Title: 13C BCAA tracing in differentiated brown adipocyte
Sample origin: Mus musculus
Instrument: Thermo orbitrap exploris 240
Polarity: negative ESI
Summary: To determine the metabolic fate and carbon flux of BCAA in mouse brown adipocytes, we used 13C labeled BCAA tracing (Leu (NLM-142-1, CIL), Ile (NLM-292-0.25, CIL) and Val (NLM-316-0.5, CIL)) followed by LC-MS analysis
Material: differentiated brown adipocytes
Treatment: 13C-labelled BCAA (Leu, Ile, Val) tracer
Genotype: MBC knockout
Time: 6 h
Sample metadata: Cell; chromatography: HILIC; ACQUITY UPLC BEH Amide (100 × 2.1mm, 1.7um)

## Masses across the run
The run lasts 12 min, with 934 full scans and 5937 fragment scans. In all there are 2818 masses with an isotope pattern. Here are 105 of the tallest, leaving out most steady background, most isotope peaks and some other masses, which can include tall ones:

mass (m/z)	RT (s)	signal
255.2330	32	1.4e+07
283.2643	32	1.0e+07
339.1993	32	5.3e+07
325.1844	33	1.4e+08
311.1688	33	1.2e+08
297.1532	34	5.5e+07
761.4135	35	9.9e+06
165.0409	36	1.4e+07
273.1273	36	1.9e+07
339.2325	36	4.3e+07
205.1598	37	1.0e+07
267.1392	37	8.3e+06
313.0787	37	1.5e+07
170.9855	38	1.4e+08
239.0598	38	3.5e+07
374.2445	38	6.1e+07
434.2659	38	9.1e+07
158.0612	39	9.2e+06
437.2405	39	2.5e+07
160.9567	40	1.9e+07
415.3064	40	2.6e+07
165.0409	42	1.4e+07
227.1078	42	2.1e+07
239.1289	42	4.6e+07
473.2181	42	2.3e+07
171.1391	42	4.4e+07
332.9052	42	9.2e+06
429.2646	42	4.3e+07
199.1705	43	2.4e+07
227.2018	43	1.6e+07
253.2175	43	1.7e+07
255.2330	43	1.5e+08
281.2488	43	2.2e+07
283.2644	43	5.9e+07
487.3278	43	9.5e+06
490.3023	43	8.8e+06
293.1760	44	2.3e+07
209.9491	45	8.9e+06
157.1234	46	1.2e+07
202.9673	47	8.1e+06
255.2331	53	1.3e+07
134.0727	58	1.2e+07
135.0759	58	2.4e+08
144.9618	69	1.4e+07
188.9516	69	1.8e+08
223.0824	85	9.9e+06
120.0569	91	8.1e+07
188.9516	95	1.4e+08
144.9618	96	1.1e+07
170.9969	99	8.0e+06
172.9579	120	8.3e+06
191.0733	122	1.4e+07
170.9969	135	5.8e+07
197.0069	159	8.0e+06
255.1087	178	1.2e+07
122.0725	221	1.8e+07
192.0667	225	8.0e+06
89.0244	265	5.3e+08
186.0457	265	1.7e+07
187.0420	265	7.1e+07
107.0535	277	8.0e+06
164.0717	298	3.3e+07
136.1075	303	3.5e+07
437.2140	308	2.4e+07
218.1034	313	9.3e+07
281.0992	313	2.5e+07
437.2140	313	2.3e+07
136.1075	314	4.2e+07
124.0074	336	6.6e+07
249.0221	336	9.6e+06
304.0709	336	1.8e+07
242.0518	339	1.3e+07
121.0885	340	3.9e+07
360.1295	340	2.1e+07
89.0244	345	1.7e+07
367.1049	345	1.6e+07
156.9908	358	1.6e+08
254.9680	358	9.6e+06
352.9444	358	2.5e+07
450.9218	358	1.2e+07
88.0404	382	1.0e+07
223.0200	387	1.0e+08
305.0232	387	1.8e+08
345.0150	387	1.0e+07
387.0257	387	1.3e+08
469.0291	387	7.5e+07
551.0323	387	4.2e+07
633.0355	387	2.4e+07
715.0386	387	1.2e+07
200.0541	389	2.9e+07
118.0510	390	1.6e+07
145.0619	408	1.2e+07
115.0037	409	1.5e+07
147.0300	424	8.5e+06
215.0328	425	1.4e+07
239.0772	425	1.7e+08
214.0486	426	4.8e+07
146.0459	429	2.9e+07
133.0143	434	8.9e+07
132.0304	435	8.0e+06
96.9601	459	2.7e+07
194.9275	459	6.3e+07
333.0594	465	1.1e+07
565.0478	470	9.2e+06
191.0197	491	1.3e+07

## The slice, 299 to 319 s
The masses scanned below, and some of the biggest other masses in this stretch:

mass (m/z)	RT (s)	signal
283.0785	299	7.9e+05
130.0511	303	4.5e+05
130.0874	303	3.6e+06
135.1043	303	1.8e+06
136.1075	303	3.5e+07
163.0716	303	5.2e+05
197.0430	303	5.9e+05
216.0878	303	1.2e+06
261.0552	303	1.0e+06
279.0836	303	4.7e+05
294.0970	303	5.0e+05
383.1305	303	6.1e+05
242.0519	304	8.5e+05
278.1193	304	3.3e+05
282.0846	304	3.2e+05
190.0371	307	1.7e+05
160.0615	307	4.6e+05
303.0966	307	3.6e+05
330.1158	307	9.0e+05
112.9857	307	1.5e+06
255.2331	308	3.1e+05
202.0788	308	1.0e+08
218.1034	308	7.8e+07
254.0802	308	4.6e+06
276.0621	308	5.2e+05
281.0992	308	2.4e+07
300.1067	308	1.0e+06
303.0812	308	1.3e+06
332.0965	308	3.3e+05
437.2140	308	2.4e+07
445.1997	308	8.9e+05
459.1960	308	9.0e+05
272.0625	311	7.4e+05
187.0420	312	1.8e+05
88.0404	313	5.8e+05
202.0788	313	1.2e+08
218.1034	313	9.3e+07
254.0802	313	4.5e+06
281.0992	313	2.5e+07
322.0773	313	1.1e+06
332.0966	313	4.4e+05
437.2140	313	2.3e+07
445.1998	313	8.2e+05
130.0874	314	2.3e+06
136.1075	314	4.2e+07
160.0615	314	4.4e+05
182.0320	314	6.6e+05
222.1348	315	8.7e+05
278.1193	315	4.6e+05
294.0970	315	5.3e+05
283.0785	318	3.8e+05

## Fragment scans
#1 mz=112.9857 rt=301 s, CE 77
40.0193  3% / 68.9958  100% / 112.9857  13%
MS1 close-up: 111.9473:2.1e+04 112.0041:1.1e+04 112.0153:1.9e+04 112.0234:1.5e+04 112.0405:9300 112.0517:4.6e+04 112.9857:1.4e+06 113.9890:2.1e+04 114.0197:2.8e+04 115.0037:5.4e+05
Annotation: [M-H]- of C2HF3O2, probably Trifluoroacetic acid, O=C(O)C(F)(F)F. Confidence 0.82.
Structure candidates for C2HF3O2 [M-H]-, most likely first: 0.82 Trifluoroacetic acid, O=C(O)C(F)(F)F; 0.18 not listed
Peak assignments: 68.9958 CF3- (loss of CO2); 112.9857 C2F3O2- precursor

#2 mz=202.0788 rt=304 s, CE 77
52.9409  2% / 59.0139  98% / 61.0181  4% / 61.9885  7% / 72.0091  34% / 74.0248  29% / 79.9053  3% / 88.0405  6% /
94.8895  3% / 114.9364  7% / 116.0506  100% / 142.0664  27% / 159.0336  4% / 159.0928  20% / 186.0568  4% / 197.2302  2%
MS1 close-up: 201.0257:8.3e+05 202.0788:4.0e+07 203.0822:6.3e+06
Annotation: Not annotated.

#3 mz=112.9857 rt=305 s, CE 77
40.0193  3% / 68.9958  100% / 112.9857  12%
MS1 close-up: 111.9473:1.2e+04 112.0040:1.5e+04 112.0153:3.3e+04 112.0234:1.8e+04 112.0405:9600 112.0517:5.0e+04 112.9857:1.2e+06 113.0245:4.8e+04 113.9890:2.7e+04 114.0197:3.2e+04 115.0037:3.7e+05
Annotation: [M-H]- of C2HF3O2, probably Trifluoroacetic acid, O=C(O)C(F)(F)F. Confidence 0.82.
Structure candidates for C2HF3O2 [M-H]-, most likely first: 0.82 Trifluoroacetic acid, O=C(O)C(F)(F)F; 0.18 not listed
Peak assignments: 68.9958 CF3- (loss of CO2); 112.9857 C2F3O2- precursor

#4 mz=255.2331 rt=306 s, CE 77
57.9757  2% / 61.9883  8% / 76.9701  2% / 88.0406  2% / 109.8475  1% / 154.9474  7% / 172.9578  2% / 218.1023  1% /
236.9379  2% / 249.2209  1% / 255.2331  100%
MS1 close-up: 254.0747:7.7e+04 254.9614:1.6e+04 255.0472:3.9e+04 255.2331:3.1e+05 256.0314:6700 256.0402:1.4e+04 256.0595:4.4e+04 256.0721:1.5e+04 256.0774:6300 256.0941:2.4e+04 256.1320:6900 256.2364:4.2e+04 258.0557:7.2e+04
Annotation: Composition C16H31O2-; not identified further.

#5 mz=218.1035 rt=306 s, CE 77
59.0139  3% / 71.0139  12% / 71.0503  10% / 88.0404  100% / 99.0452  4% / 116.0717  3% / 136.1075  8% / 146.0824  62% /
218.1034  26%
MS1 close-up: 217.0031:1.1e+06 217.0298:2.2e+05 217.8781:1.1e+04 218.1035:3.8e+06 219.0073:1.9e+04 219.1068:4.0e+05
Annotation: [M-H]- of pantothenic acid (C9H17NO5); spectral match. C(O)(C(=O)NCCC(=O)O)C(C)(C)CO.
Peak assignments: 59.0139 C2H3O2- acetate or sugar cross-ring ion; 71.0139 C3H3O2-; 71.0503 C4H7O-; 88.0404 C3H6NO2-; 99.0452 C5H7O2-; 116.0717 C5H10NO2-; 146.0824 C6H12NO3- (loss of C3H4O2); 218.1034 C9H16NO5- precursor

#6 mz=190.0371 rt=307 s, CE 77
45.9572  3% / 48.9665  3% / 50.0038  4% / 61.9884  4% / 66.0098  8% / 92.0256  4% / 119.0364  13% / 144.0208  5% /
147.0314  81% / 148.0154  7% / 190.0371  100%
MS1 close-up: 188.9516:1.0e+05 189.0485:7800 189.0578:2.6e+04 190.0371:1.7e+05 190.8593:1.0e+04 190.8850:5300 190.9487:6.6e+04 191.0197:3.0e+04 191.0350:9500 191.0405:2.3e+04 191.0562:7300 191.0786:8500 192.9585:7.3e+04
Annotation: Composition C7H4N5O2-; not identified further. Confidence 1.00.
Peak assignments: 50.0038 C3N-; 92.0256 C4H2N3- (loss of C3H2N2O2); 119.0364 C5H3N4- (loss of C2HNO2); 190.0371 C7H4N5O2- precursor

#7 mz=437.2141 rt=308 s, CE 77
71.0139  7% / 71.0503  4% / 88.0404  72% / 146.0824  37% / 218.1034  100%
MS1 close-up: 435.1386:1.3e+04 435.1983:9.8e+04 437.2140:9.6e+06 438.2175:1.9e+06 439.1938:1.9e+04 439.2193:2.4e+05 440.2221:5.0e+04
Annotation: Elutes with scan 5, and the two masses fit one molecule, C9H17NO5, as [M-H]- there and [2M-H]- here. So this ion is probably C18H33N2O10-.
Peak assignments: 71.0139 C3H3O2-; 88.0404 C3H6NO2-; 146.0824 C6H12NO3-; 218.1034 C9H16NO5-

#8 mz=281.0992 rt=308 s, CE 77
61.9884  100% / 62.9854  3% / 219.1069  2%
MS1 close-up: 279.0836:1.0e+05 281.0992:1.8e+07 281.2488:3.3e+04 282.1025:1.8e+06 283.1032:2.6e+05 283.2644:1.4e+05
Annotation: Appears at about the same time as scan 5, and the two masses fit one molecule, C9H17NO5, as [M-H]- there and [M+NO3]- here. So this ion is probably C9H17N2O8-.

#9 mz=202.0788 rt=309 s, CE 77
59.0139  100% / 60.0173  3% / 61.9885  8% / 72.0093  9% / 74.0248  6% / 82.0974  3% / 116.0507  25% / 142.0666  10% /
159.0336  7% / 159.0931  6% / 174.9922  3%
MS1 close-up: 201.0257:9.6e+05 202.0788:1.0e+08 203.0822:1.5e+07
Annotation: Unknown.

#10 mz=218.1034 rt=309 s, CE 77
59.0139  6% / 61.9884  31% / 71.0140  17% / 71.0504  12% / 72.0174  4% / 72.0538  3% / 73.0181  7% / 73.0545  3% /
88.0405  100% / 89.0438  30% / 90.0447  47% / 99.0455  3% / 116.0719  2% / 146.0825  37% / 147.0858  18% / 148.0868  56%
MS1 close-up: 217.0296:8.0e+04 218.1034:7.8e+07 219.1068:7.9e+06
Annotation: Composition C9H16NO5-; not identified further. Confidence 1.00.
Peak assignments: 59.0139 C2H3O2-; 71.0140 C3H3O2-; 71.0504 C4H7O-; 88.0405 C3H6NO2-; 146.0825 C6H12NO3- (loss of C3H4O2)

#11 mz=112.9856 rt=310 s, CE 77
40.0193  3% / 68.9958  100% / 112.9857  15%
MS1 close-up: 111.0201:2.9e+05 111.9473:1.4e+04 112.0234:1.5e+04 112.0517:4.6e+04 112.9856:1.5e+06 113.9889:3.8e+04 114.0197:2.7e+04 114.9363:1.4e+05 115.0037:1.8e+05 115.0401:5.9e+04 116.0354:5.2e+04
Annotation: [M-H]- of C2HF3O2, probably Trifluoroacetic acid, O=C(O)C(F)(F)F. Confidence 0.82.
Structure candidates for C2HF3O2 [M-H]-, most likely first: 0.82 Trifluoroacetic acid, O=C(O)C(F)(F)F; 0.18 not listed
Peak assignments: 68.9958 CF3- (loss of CO2); 112.9857 C2F3O2- precursor

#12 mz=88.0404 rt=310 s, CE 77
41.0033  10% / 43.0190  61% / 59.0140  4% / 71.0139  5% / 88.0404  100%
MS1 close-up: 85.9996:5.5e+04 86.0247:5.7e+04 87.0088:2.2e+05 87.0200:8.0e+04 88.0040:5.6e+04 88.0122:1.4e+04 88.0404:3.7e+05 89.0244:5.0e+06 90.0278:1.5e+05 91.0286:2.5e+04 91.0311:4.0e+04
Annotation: Composition C3H6NO2-; not identified further. Possibly formed in the source. Confidence 1.00.
Peak assignments: 41.0033 C2HO- (loss of CH5NO); 43.0190 C2H3O- (loss of CH3NO); 59.0140 C2H3O2- (loss of CH3N); 71.0139 C3H3O2- (loss of NH3); 88.0404 C3H6NO2- precursor

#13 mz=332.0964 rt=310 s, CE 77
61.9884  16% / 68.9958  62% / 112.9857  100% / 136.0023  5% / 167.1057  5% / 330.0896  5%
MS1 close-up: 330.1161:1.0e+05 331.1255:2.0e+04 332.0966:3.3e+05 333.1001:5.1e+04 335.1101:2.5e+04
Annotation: Appears at about the same time as scan 5, and the two masses fit one molecule, C9H17NO5, as [M-H]- there and [M+CF3COO]- here. So this ion is probably C11H17F3NO7-.
Peak assignments: 68.9958 CF3-; 112.9857 C2F3O2-; 136.0023 C4HF3NO-; 167.1057 C8H14F3-

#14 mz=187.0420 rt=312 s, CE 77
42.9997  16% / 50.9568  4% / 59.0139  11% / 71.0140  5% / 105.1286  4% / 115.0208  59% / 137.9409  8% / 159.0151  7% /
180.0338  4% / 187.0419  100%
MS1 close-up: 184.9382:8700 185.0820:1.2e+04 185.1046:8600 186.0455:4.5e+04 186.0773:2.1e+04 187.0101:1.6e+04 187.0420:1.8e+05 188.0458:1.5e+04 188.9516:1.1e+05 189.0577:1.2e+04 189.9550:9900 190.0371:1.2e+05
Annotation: Small ions: 71.0140 C3H3O2-, 59.0139 C2H3O2-.

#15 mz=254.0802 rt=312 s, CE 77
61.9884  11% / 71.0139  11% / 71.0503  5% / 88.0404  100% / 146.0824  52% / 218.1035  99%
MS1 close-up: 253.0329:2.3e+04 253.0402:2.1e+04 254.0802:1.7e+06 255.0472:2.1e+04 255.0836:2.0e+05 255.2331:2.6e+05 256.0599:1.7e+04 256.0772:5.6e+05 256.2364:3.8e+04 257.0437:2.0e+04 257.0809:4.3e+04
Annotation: Composition C9H17ClNO5-; not identified further. Confidence 1.00.
Peak assignments: 71.0139 C3H3O2-; 71.0503 C4H7O-; 88.0404 C3H6NO2-; 146.0824 C6H12NO3-; 218.1035 C9H16NO5- (loss of HCl)

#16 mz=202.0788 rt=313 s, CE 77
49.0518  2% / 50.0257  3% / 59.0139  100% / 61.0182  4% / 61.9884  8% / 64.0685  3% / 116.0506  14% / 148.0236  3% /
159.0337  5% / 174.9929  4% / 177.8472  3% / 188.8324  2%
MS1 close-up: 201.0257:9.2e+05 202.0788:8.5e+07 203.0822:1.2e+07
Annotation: Unassigned.

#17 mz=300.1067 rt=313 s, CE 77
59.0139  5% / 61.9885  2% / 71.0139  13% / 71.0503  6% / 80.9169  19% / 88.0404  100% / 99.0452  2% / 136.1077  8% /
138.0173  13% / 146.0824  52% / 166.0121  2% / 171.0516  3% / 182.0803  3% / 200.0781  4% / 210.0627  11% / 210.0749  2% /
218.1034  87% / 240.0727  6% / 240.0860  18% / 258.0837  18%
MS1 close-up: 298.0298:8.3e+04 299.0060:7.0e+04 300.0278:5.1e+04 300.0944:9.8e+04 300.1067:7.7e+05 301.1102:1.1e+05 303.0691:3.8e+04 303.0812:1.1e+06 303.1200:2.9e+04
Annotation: Elutes with scan 5, and together they fit one molecule, C9H17NO5, as [M-H]- there and [M-H+CH3COONa]- here. From this scan alone: Neutral losses: C2H4O2 to 240.0860. Small ions: 146.0824 C6H12NO3-, 88.0404 C3H6NO2-, 71.0503 C4H7O-, 71.0139 C3H3O2-, 59.0139 C2H3O2-.

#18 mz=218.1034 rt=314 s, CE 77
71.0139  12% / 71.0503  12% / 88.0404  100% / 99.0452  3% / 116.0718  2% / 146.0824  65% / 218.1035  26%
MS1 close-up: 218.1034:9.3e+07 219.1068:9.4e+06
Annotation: Comes out with scan 15, and the two masses fit one molecule, C9H17NO5, as [M+Cl]- there and [M-H]- here. Level 2: pantothenic acid | C9H17NO5 | [M-H]- | OCC(C)(C)C(O)C(=O)NCCC(=O)O.
Peak assignments: 71.0139 C3H3O2-; 71.0503 C4H7O-; 88.0404 C3H6NO2-; 99.0452 C5H7O2-; 116.0718 C5H10NO2-; 146.0824 C6H12NO3- (loss of C3H4O2); 218.1035 C9H16NO5- precursor

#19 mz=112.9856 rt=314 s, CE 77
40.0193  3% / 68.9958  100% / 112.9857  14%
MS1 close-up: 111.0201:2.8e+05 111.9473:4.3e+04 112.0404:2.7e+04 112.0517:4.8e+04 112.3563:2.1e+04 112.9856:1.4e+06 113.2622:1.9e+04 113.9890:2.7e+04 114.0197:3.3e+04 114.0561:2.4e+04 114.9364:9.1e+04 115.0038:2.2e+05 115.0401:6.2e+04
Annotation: [M-H]- of C2HF3O2, probably Trifluoroacetic acid, O=C(O)C(F)(F)F. Confidence 0.82.
Structure candidates for C2HF3O2 [M-H]-, most likely first: 0.82 Trifluoroacetic acid, O=C(O)C(F)(F)F; 0.18 not listed
Peak assignments: 68.9958 CF3- (loss of CO2); 112.9857 C2F3O2- precursor

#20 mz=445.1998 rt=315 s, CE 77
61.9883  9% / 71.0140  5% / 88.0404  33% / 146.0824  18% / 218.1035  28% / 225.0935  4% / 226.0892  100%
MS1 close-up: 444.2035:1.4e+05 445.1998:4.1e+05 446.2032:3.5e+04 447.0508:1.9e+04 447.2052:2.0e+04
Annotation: Small ions: 146.0824 C6H12NO3-, 88.0404 C3H6NO2-, 71.0140 C3H3O2-.

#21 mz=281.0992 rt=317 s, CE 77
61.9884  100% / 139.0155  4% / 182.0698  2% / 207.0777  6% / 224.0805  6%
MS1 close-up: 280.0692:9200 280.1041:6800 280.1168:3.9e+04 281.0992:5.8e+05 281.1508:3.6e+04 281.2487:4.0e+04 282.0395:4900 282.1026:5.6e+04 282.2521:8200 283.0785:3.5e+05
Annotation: Appears at about the same time as scan 18, and the two masses fit one molecule, C9H17NO5, as [M-H]- there and [M+NO3]- here. The ion is then C9H17N2O8-.

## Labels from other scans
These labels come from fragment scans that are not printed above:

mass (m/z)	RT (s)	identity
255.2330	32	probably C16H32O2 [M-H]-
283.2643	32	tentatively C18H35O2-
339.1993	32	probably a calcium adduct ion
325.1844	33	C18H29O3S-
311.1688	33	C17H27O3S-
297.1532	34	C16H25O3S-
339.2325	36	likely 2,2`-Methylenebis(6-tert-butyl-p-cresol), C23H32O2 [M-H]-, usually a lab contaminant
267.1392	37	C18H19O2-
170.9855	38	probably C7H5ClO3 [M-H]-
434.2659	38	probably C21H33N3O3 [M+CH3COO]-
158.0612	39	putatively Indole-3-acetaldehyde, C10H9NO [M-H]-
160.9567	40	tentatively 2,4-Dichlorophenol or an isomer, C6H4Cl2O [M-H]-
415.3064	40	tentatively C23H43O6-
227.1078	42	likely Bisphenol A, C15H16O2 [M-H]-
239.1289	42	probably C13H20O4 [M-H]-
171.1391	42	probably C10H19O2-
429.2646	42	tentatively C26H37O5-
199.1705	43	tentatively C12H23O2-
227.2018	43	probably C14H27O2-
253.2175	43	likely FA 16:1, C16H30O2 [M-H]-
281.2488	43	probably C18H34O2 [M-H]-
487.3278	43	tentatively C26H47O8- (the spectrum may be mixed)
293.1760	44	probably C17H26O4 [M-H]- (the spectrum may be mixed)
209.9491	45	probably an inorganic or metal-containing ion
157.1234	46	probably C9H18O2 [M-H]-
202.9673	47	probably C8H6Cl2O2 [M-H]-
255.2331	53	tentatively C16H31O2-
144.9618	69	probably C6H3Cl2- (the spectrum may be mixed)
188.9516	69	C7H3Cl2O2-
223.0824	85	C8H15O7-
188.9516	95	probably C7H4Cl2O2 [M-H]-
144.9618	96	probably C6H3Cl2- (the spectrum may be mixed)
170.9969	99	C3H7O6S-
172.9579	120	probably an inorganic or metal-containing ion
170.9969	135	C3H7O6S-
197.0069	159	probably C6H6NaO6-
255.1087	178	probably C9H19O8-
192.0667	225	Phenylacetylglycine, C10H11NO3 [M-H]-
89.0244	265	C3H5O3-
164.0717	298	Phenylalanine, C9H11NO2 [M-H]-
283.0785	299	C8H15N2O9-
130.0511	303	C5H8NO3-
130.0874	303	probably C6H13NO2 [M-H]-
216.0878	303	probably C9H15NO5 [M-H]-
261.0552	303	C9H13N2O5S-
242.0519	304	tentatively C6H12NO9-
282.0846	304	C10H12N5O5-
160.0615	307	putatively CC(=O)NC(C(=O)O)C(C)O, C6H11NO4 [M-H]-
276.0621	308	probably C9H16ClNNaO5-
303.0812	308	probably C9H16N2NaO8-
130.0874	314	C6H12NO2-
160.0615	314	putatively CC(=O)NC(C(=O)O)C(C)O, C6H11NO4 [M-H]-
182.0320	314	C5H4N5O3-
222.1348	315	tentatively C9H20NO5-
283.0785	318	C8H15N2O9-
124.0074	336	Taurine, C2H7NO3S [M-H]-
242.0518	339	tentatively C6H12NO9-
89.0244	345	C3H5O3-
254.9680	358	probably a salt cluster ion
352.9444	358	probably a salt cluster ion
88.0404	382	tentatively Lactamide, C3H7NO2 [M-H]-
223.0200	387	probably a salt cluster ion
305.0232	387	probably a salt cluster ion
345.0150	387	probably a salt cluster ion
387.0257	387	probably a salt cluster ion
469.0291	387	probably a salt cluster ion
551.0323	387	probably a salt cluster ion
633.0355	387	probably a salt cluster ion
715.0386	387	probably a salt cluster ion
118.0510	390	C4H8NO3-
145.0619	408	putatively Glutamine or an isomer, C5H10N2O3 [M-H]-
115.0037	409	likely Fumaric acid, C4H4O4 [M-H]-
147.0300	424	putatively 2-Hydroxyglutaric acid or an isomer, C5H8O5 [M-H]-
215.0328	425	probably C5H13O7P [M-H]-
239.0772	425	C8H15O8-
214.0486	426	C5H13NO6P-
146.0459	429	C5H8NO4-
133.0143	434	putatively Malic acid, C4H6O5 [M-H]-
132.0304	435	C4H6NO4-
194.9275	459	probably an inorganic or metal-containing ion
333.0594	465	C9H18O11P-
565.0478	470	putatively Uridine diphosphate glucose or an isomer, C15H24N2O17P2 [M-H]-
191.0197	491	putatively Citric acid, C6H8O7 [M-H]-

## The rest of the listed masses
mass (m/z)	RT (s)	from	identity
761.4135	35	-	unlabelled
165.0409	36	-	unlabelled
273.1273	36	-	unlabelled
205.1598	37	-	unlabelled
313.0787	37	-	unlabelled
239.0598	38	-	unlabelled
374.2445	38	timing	probably [M-H]- of the molecule that gives 434.2659 (C21H33N3O3)
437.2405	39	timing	probably [M+NO3]- of the molecule that gives 434.2659 (C21H33N3O3)
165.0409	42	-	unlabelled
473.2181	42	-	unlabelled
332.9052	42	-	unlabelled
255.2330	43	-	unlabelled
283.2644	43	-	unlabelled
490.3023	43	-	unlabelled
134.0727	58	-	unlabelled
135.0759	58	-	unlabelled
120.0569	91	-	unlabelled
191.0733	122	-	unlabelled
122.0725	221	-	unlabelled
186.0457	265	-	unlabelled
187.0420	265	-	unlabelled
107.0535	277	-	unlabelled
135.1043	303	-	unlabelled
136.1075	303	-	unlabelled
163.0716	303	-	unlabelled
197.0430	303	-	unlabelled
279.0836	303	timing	probably [M+NO3]- of the molecule that gives 216.0878 (C9H15NO5)
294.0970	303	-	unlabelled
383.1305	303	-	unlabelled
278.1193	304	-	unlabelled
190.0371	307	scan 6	C7H4N5O2-
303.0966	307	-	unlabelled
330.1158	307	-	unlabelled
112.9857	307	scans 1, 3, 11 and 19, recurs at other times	likely Trifluoroacetic acid, C2HF3O2 [M-H]-, usually a lab contaminant (perhaps background, or a peak's tail)
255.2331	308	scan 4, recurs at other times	probably C16H31O2- (perhaps background, or a peak's tail)
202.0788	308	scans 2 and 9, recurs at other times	unlabelled (perhaps background, or a peak's tail)
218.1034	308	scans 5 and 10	putatively pantothenic acid, C9H17NO5 [M-H]-
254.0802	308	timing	probably [M+Cl]- of the molecule that gives 218.1034 (putatively pantothenic acid)
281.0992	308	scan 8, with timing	probably [M+NO3]- of the molecule that gives 218.1034 (putatively pantothenic acid)
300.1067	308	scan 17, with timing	probably [M-H+CH3COONa]- of the molecule that gives 218.1034 (putatively pantothenic acid)
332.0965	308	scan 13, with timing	probably [M+CF3COO]- of the molecule that gives 218.1034 (putatively pantothenic acid)
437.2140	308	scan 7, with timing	probably [2M-H]- of the molecule that gives 218.1034 (putatively pantothenic acid)
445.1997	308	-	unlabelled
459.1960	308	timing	probably [2M+Na-2H]- of the molecule that gives 218.1034 (putatively pantothenic acid)
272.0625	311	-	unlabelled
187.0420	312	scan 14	unlabelled
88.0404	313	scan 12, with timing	C3H6NO2-, probably an in-source fragment of the molecule that gives 218.1034 (putatively pantothenic acid)
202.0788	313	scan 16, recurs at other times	unlabelled (perhaps background, or a peak's tail)
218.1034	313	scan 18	putatively pantothenic acid, C9H17NO5 [M-H]-
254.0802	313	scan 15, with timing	probably [M+Cl]- of the molecule that gives 218.1034 (putatively pantothenic acid)
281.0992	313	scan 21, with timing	probably [M+NO3]- of the molecule that gives 218.1034 (putatively pantothenic acid)
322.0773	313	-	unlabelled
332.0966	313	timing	probably [M+CF3COO]- of the molecule that gives 218.1034 (putatively pantothenic acid)
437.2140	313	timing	probably [2M-H]- of the molecule that gives 218.1034 (putatively pantothenic acid)
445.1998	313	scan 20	unlabelled
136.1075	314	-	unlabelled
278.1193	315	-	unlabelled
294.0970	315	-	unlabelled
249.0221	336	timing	probably [2M-H]- of the molecule that gives 124.0074 (Taurine)
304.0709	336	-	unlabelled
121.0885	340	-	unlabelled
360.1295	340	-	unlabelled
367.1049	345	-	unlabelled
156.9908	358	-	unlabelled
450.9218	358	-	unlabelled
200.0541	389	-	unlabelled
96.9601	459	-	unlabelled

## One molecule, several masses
- At 38 s, 3 masses probably come from one molecule, C21H33N3O3: 434.2659 [M+CH3COO]-, 374.2445 [M-H]- and 437.2405 [M+NO3]-.
- At 303 s, 2 masses probably come from one molecule, C9H15NO5: 216.0878 [M-H]- and 279.0836 [M+NO3]-.
- At 308 s, 7 masses probably come from one molecule, putatively pantothenic acid (C9H17NO5): 218.1034 [M-H]-, 254.0802 [M+Cl]-, 281.0992 [M+NO3]-, 300.1067 [M-H+CH3COONa]-, 332.0965 [M+CF3COO]-, 437.2140 [2M-H]- and 459.1960 [2M+Na-2H]-.
- At 313 s, 6 masses probably come from one molecule, putatively pantothenic acid (C9H17NO5): 218.1034 [M-H]-, 254.0802 [M+Cl]-, 281.0992 [M+NO3]-, 332.0966 [M+CF3COO]-, 437.2140 [2M-H]- and 88.0404 fragment.
- At 336 s, 2 masses probably come from one molecule, Taurine (C2H7NO3S): 124.0074 [M-H]- and 249.0221 [2M-H]-.